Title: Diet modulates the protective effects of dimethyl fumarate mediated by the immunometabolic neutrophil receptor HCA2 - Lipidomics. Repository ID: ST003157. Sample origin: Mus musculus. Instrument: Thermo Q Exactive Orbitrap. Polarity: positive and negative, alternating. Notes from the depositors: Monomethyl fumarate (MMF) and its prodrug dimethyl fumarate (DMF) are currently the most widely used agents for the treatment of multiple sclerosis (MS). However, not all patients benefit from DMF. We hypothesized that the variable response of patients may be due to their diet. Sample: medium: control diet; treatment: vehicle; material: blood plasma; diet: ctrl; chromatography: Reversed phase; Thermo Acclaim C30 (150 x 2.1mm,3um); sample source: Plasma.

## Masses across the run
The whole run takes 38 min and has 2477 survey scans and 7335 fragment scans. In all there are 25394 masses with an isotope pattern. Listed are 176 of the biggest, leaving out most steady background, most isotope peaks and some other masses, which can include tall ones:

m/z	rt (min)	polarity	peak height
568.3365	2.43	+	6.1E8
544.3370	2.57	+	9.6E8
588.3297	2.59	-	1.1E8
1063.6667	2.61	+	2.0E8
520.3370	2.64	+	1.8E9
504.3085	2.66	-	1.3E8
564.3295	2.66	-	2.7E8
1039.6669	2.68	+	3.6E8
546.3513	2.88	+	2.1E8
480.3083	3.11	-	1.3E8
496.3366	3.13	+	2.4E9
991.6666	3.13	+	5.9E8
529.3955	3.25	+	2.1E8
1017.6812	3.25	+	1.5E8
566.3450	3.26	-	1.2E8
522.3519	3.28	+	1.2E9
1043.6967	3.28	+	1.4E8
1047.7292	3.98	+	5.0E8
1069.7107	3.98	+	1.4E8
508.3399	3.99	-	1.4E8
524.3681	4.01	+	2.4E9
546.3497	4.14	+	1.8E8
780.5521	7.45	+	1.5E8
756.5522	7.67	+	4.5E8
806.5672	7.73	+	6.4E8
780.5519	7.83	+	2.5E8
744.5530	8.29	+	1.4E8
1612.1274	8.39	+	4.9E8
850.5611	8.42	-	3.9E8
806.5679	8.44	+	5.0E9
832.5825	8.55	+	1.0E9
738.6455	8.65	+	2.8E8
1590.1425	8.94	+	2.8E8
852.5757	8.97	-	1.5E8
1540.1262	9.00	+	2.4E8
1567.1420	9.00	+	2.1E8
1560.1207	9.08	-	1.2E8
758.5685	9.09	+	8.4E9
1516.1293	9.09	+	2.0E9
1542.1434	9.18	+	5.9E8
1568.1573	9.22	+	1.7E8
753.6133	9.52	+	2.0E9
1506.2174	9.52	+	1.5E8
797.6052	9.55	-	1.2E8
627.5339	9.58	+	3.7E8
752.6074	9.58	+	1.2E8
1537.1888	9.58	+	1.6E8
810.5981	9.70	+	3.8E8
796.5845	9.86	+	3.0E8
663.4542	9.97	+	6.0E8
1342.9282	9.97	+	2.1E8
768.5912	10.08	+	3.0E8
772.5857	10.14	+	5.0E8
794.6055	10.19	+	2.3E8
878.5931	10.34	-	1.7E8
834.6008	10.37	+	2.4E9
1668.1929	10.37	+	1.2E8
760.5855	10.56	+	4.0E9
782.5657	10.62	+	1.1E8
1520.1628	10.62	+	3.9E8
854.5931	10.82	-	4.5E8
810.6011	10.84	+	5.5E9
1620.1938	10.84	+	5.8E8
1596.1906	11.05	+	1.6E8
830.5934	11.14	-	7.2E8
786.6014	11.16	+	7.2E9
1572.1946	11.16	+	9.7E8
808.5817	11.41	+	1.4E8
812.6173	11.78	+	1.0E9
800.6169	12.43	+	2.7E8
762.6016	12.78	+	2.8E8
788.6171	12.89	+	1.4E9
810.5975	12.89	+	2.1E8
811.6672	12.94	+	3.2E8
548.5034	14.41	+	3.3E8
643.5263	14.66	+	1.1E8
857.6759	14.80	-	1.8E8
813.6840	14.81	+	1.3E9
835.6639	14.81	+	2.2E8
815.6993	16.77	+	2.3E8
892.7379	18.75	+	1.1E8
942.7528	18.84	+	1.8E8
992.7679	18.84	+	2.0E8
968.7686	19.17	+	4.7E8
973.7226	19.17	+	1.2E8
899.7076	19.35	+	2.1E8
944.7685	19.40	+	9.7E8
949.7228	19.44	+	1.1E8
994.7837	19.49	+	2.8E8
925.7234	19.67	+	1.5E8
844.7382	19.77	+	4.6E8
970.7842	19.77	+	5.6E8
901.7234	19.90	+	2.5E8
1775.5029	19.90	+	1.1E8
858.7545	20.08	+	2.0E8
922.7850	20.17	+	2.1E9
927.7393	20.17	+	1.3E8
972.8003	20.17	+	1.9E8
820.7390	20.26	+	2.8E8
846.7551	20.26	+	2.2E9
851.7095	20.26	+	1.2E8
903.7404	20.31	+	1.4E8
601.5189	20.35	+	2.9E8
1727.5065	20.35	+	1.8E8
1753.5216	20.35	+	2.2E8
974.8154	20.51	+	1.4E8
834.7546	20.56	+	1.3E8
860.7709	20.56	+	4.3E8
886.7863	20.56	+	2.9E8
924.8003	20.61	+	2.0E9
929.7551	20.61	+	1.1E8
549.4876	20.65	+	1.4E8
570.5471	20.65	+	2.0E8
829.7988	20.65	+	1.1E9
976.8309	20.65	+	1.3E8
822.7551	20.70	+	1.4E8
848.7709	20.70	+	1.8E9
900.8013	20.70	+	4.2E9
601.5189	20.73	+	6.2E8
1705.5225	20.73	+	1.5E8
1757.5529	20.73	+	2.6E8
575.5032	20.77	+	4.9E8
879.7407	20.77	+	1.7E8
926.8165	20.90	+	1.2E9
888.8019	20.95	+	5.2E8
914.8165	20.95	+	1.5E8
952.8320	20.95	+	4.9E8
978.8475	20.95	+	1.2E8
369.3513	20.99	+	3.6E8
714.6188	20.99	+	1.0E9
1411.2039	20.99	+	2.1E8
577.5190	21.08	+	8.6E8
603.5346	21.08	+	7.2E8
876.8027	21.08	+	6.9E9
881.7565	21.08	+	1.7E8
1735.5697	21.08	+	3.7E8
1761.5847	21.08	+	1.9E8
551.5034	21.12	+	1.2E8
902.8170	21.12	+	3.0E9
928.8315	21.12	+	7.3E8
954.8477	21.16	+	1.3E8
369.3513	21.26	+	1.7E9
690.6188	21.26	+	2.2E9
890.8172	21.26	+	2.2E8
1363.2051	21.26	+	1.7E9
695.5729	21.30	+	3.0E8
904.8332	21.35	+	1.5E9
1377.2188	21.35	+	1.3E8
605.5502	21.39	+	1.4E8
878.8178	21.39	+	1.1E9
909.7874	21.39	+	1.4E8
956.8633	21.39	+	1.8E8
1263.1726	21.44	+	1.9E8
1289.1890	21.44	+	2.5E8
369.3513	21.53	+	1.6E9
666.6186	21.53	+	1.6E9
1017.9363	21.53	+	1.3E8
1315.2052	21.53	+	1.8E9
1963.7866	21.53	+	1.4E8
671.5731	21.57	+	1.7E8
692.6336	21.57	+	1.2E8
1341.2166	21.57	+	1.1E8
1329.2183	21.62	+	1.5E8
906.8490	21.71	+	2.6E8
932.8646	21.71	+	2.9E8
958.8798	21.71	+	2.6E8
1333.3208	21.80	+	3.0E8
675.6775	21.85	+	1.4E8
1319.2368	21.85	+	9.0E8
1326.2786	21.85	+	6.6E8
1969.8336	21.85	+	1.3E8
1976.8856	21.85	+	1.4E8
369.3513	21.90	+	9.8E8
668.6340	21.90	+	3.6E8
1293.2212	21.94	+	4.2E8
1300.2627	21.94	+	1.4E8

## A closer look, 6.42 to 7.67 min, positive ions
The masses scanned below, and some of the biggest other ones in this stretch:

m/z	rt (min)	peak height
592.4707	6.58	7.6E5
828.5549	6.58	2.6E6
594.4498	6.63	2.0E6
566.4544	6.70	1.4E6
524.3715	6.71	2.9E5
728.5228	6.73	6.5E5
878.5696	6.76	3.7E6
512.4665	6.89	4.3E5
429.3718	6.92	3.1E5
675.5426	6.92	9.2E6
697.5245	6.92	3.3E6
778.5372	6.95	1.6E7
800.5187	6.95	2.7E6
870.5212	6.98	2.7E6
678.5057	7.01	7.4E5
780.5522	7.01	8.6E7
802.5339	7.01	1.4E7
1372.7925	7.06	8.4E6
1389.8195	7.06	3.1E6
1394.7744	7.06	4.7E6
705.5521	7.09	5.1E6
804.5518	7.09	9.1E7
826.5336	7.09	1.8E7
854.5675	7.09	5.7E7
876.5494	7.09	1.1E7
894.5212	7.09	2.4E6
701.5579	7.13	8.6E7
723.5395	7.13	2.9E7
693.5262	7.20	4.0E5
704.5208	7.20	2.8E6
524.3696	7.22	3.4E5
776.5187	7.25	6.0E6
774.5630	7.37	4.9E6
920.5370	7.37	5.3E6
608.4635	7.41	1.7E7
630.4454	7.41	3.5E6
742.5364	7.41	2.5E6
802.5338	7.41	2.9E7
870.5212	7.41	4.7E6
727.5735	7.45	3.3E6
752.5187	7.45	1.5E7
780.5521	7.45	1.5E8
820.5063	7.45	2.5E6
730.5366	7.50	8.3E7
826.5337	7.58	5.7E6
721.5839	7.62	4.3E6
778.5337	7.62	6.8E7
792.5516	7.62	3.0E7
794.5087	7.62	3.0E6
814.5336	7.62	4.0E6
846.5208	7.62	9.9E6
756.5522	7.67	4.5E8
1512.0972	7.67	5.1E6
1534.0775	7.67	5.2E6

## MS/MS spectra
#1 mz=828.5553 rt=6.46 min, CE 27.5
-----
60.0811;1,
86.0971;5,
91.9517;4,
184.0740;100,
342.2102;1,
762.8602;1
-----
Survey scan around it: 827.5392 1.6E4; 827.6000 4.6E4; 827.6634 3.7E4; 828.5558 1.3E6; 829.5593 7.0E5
[M+H]+ of PC 40:9, C48H78NO8P (rule-based lipid annotation).
Fragment ions:
  184.0740 C5H15NO4P+
  86.0971 C5H12N+

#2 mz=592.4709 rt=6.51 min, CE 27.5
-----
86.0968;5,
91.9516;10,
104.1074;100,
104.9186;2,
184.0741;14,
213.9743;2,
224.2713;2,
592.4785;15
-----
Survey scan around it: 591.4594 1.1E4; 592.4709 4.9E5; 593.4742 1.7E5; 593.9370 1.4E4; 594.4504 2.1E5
Lipid LPC O-24:1 (C32H66NO6P, [M+H]+); chains and positions are not fixed.
Fragment ions:
  592.4785 precursor
  184.0741 C5H15NO4P+
  104.1074 C5H14NO+
  86.0968 C5H12N+

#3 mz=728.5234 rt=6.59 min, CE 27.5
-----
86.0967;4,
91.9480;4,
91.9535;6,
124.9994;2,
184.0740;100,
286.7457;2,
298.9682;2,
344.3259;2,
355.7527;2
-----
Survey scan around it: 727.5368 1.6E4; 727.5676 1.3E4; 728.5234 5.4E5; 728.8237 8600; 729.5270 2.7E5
PC 32:3, C40H74NO8P, [M+H]+; phosphatidylcholine by its class-specific fragments.
Fragment ions:
  184.0740 C5H15NO4P+

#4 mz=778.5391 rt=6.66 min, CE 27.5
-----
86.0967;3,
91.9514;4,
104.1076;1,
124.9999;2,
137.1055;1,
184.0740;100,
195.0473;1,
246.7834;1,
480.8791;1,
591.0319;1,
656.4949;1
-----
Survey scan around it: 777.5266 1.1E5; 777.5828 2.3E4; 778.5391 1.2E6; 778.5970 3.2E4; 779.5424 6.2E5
Lipid: PC 36:6 (C44H76NO8P, [M+H]+).
Fragment ions:
  184.0740 C5H15NO4P+

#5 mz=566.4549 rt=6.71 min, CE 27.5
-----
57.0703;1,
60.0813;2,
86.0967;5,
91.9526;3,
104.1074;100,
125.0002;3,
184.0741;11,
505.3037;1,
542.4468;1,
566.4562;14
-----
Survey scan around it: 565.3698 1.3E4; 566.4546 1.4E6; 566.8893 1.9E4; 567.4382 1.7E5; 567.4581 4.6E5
Composition C30H65NO6P+; not identified further. Class: Glycerophospholipids.
Fragment ions:
  566.4562 precursor
  184.0741 C5H15NO4P+
  104.1074 C5H14NO+
  86.0967 C5H12N+

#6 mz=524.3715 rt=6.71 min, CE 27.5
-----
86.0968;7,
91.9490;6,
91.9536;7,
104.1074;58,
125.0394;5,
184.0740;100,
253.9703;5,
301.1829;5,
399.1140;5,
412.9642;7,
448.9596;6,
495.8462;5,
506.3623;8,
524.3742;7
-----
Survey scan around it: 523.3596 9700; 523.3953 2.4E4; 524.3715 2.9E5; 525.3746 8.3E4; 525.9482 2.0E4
LPC 18:0, C26H54NO7P, [M+H]+; lysophosphatidylcholine by its class-specific fragments. The spectrum gives chain length, not branching or attachment site.
Fragment ions:
  524.3742 precursor
  506.3623 C26H53NO6P+
  184.0740 C5H15NO4P+
  104.1074 C5H14NO+
  86.0968 C5H12N+

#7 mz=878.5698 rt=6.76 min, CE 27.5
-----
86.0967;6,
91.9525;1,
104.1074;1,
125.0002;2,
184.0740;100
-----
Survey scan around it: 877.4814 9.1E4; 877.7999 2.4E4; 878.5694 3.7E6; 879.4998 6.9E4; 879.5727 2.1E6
phosphatidylcholine; PC 44:12; C52H80NO8P; [M+H]+.
Fragment ions:
  184.0740 C5H15NO4P+
  86.0967 C5H12N+

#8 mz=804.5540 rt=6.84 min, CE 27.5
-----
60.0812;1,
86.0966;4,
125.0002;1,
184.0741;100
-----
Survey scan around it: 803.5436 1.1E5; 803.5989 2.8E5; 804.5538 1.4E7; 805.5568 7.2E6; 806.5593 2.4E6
C46H79NO8P+; most likely C46H78NO8P as [M+H]+. No structure assigned. Class: Glycerophospholipids.
Fragment ions:
  184.0741 C5H15NO4P+
  86.0966 C5H12N+

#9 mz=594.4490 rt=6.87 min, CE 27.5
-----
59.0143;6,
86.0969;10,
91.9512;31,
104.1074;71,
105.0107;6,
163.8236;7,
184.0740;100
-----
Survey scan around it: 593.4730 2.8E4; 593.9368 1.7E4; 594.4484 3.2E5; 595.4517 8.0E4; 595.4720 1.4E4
LPC 23:0, C31H64NO7P, [M+H]+; lysophosphatidylcholine by its class-specific fragments.
Fragment ions:
  184.0740 C5H15NO4P+
  104.1074 C5H14NO+
  86.0969 C5H12N+

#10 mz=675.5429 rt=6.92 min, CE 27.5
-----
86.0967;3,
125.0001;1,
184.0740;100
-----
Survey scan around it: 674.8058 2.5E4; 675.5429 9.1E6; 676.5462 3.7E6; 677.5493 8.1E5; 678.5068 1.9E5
C37H76N2O6P+; most likely C37H75N2O6P as [M+H]+. No structure assigned.
Fragment ions:
  184.0740 C5H15NO4P+

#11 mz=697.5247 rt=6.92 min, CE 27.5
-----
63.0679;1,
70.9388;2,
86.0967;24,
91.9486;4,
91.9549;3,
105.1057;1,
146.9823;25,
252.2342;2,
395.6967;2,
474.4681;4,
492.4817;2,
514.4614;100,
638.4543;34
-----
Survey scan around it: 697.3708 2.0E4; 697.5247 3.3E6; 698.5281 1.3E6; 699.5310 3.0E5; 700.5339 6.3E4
Appears at about the same time as scan 10, and together they fit one molecule, C37H75N2O6P, as [M+H]+ there and [M+Na]+ here. Lipid SM 32:1;O2 (C37H75N2O6P, [M+Na]+); chains and positions are not fixed.
Fragment ions:
  638.4543 C34H66NNaO6P+
  146.9823 C2H5NaO4P+
  86.0967 C5H12N+

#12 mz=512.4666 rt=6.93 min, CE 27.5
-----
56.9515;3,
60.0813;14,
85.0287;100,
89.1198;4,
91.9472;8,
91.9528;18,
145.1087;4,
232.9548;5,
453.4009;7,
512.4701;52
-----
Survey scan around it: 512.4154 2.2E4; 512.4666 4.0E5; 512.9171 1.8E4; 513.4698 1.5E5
Composition C31H62NO4+; not identified further. Class: Fatty Acyls. A better scan would help confirm this.
Fragment ions:
  512.4701 precursor
  85.0287 C4H5O2+
  60.0813 C3H10N+

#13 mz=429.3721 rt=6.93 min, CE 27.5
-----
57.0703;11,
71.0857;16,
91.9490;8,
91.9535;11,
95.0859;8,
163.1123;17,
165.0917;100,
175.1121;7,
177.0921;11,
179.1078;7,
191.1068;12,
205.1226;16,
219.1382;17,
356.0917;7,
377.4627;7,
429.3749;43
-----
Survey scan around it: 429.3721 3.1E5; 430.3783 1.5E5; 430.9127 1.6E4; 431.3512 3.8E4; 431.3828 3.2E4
Composition C29H49O2+; not identified further. Class: Prenol lipids.
Fragment ions:
  429.3749 precursor
  219.1382 C14H19O2+
  205.1226 C13H17O2+
  191.1068 C12H15O2+
  179.1078 C11H15O2+
  177.0921 C11H13O2+
  175.1121 C12H15O+
  165.0917 C10H13O2+
  163.1123 C11H15O+
  95.0859 C7H11+
  71.0857 C5H11+
  57.0703 C4H9+
Possible structures for C29H48O2 [M+H]+ (probability):
  Cc1c(C)c2c(c(C)c1O)C=CC(C)(CCCC(C)CCCC(C)CCCC(C)C)O2 (27%)
  C=C(C)C(CCC(C)CCCC(C)C)CCC1(C)CCc2c(C)c(O)c(C)c(C)c2O1 (4%)
  other (69%)

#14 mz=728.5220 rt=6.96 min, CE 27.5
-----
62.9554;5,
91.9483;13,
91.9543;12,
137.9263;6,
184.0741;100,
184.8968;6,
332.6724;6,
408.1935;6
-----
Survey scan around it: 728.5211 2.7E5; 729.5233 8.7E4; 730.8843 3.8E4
Lipid: PC 32:3 (C40H74NO8P, [M+H]+).
Fragment ions:
  184.0741 C5H15NO4P+

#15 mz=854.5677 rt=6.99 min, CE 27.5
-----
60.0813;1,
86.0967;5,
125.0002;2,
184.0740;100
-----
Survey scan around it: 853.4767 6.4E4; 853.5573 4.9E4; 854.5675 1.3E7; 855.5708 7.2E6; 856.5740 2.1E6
Lipid PC 42:10 (C50H80NO8P, [M+H]+); chains and positions are not fixed.
Fragment ions:
  184.0740 C5H15NO4P+
  86.0967 C5H12N+

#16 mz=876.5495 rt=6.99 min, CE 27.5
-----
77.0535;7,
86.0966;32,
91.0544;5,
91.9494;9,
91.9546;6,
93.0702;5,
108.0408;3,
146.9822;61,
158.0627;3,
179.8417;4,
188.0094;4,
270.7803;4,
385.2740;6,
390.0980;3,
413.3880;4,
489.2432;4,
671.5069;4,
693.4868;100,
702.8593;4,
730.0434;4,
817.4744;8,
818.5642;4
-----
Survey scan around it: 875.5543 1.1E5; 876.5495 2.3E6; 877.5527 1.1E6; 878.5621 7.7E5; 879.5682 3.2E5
Comes out with scan 15, and together they fit one molecule, C50H80NO8P, as [M+H]+ there and [M+Na]+ here. So this ion is probably C50H80NNaO8P+.
Fragment ions:
  817.4744 C47H71NaO8P+
  489.2432 C27H38O6P+
  146.9822 C2H5NaO4P+
  93.0702 C7H9+
  91.0544 C7H7+
  86.0966 C5H12N+

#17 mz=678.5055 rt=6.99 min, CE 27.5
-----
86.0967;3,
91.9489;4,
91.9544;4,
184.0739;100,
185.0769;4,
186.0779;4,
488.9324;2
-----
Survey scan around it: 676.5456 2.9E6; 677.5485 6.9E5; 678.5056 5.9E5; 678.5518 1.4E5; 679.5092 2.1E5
PC 28:0, C36H72NO8P, [M+H]+; phosphatidylcholine by its class-specific fragments.
Fragment ions:
  184.0739 C5H15NO4P+

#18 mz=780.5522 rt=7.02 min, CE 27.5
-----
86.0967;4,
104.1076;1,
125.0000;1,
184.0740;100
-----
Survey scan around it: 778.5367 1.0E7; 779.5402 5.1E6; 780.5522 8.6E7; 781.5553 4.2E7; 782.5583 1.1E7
C44H79NO8P+; most likely C44H78NO8P as [M+H]+. No structure assigned. Class: Glycerophospholipids.
Fragment ions:
  184.0740 C5H15NO4P+

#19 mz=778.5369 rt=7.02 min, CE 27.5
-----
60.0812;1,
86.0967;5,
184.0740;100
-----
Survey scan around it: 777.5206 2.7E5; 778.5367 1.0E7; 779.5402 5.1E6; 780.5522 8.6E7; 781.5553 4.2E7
C44H77NO8P+; most likely C44H76NO8P as [M+H]+. No structure assigned. Class: Glycerophospholipids.
Fragment ions:
  184.0740 C5H15NO4P+
  86.0967 C5H12N+

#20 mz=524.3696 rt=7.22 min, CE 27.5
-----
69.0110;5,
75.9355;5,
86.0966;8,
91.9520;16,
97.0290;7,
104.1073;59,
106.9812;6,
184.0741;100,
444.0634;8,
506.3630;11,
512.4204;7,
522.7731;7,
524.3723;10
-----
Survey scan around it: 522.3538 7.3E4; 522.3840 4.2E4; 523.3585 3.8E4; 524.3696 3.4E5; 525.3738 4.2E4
lysophosphatidylcholine; LPC 18:0; C26H54NO7P; [M+H]+.
Fragment ions:
  524.3723 precursor
  506.3630 C26H53NO6P+
  184.0741 C5H15NO4P+
  104.1073 C5H14NO+
  97.0290 C5H5O2+
  86.0966 C5H12N+

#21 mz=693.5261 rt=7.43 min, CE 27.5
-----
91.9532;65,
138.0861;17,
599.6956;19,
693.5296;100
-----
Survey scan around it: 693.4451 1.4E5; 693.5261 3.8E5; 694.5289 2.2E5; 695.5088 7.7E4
Ion formula probably C37H75NO8P+. What was isolated is the M+1 isotope of that ion.

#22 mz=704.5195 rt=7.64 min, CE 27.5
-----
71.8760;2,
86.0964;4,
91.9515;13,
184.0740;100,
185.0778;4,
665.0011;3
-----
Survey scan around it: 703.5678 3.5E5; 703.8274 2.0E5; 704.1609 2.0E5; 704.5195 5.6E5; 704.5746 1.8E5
phosphatidylcholine; PC 30:1; C38H74NO8P; [M+H]+.
Fragment ions:
  184.0740 C5H15NO4P+
  86.0964 C5H12N+

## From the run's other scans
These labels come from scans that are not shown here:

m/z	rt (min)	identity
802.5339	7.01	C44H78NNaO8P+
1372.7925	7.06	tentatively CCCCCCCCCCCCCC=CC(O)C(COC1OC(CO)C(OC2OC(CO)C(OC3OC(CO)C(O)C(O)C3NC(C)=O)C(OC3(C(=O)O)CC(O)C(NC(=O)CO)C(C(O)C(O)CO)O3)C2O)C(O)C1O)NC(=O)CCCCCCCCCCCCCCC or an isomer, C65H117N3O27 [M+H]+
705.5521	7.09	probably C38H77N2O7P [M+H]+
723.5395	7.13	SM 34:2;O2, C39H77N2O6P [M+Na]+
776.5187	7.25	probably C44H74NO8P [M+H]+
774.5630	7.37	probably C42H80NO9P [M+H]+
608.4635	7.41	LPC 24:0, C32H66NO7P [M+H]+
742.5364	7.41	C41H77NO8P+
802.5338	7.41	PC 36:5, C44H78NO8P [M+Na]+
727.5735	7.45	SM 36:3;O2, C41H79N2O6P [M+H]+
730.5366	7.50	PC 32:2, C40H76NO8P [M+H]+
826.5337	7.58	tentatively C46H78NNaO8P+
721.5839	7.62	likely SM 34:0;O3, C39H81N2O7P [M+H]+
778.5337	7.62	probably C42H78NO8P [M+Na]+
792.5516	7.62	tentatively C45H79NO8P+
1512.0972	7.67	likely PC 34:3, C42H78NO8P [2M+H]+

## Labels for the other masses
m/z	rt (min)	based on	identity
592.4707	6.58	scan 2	LPC O-24:1, C32H66NO6P [M+H]+
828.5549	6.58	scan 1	PC 40:9, C48H78NO8P [M+H]+
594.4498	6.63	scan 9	LPC 23:0, C31H64NO7P [M+H]+
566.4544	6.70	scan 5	C30H65NO6P+
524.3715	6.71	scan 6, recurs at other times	LPC 18:0, C26H54NO7P [M+H]+ (perhaps background, or a peak's tail)
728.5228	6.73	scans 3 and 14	PC 32:3, C40H74NO8P [M+H]+
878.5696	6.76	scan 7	PC 44:12, C52H80NO8P [M+H]+
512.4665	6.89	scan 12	probably C31H62NO4+
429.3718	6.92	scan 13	C29H49O2+
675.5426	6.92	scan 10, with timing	probably [M+H]+ of the molecule that gives 697.5245 (SM 32:1;O2)
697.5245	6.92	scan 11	SM 32:1;O2, C37H75N2O6P [M+Na]+
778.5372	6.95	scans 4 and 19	PC 36:6, C44H76NO8P [M+H]+
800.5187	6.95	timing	probably [M+Na]+ of the molecule that gives 778.5372 (PC 36:6)
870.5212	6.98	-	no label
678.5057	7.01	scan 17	PC 28:0, C36H72NO8P [M+H]+
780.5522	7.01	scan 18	probably C44H78NO8P [M+H]+
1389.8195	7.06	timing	probably [M+NH4]+ of the molecule that gives 1372.7925 (C65H117N3O27)
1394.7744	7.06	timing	probably [M+Na]+ of the molecule that gives 1372.7925 (C65H117N3O27)
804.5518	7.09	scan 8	probably C46H78NO8P [M+H]+
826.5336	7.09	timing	probably [M+Na]+ of the molecule that gives 804.5518 (C46H78NO8P)
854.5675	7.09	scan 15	PC 42:10, C50H80NO8P [M+H]+
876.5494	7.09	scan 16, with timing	probably [M+Na]+ of the molecule that gives 854.5675 (PC 42:10)
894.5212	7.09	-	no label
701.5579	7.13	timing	probably [M+H]+ of the molecule that gives 723.5395 (SM 34:2;O2)
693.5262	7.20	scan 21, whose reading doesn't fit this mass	no label
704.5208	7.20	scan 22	PC 30:1, C38H74NO8P [M+H]+
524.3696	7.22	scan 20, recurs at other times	LPC 18:0, C26H54NO7P [M+H]+ (perhaps background, or a peak's tail)
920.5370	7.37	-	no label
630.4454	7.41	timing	probably [M+Na]+ of the molecule that gives 608.4635 (LPC 24:0)
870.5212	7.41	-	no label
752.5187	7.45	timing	probably [M+Na]+ of the molecule that gives 730.5366 (PC 32:2)
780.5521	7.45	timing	probably [M+H]+ of the molecule that gives 802.5338 (PC 36:5)
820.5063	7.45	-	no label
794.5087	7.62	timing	probably [M+K]+ of the molecule that gives 1512.0972 (likely PC 34:3)
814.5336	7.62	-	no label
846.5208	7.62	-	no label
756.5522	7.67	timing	probably [M+H]+ of the molecule that gives 1512.0972 (likely PC 34:3)
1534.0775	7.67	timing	probably [2M+Na]+ of the molecule that gives 1512.0972 (likely PC 34:3)

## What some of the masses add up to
- At 6.92 min, 2 masses probably come from one molecule, SM 32:1;O2 (C37H75N2O6P): 697.5245 [M+Na]+ and 675.5426 [M+H]+.
- At 6.95 min, 2 masses probably come from one molecule, PC 36:6 (C44H76NO8P): 778.5372 [M+H]+ and 800.5187 [M+Na]+.
- At 7.06 min, 3 masses probably come from one molecule, tentatively CCCCCCCCCCCCCC=CC(O)C(COC1OC(CO)C(OC2OC(CO)C(OC3OC(CO)C(O)C(O)C3NC(C)=O)C(OC3(C(=O)O)CC(O)C(NC(=O)CO)C(C(O)C(O)CO)O3)C2O)C(O)C1O)NC(=O)CCCCCCCCCCCCCCC or an isomer (C65H117N3O27): 1372.7925 [M+H]+, 1394.7744 [M+Na]+ and 1389.8195 [M+NH4]+.
- At 7.09 min, 2 masses probably come from one molecule, PC 42:10 (C50H80NO8P): 854.5675 [M+H]+ and 876.5494 [M+Na]+.
- At 7.09 min, 2 masses probably come from one molecule, C46H78NO8P: 804.5518 [M+H]+ and 826.5336 [M+Na]+.
- At 7.13 min, 2 masses probably come from one molecule, SM 34:2;O2 (C39H77N2O6P): 723.5395 [M+Na]+ and 701.5579 [M+H]+.
- At 7.41 min, 2 masses probably come from one molecule, PC 36:5 (C44H78NO8P): 802.5338 [M+Na]+ and 780.5521 [M+H]+.
- At 7.41 min, 2 masses probably come from one molecule, LPC 24:0 (C32H66NO7P): 608.4635 [M+H]+ and 630.4454 [M+Na]+.
- At 7.50 min, 2 masses probably come from one molecule, PC 32:2 (C40H76NO8P): 730.5366 [M+H]+ and 752.5187 [M+Na]+.
- At 7.67 min, 4 masses probably come from one molecule, likely PC 34:3 (C42H78NO8P): 1512.0972 [2M+H]+, 756.5522 [M+H]+, 794.5087 [M+K]+ and 1534.0775 [2M+Na]+.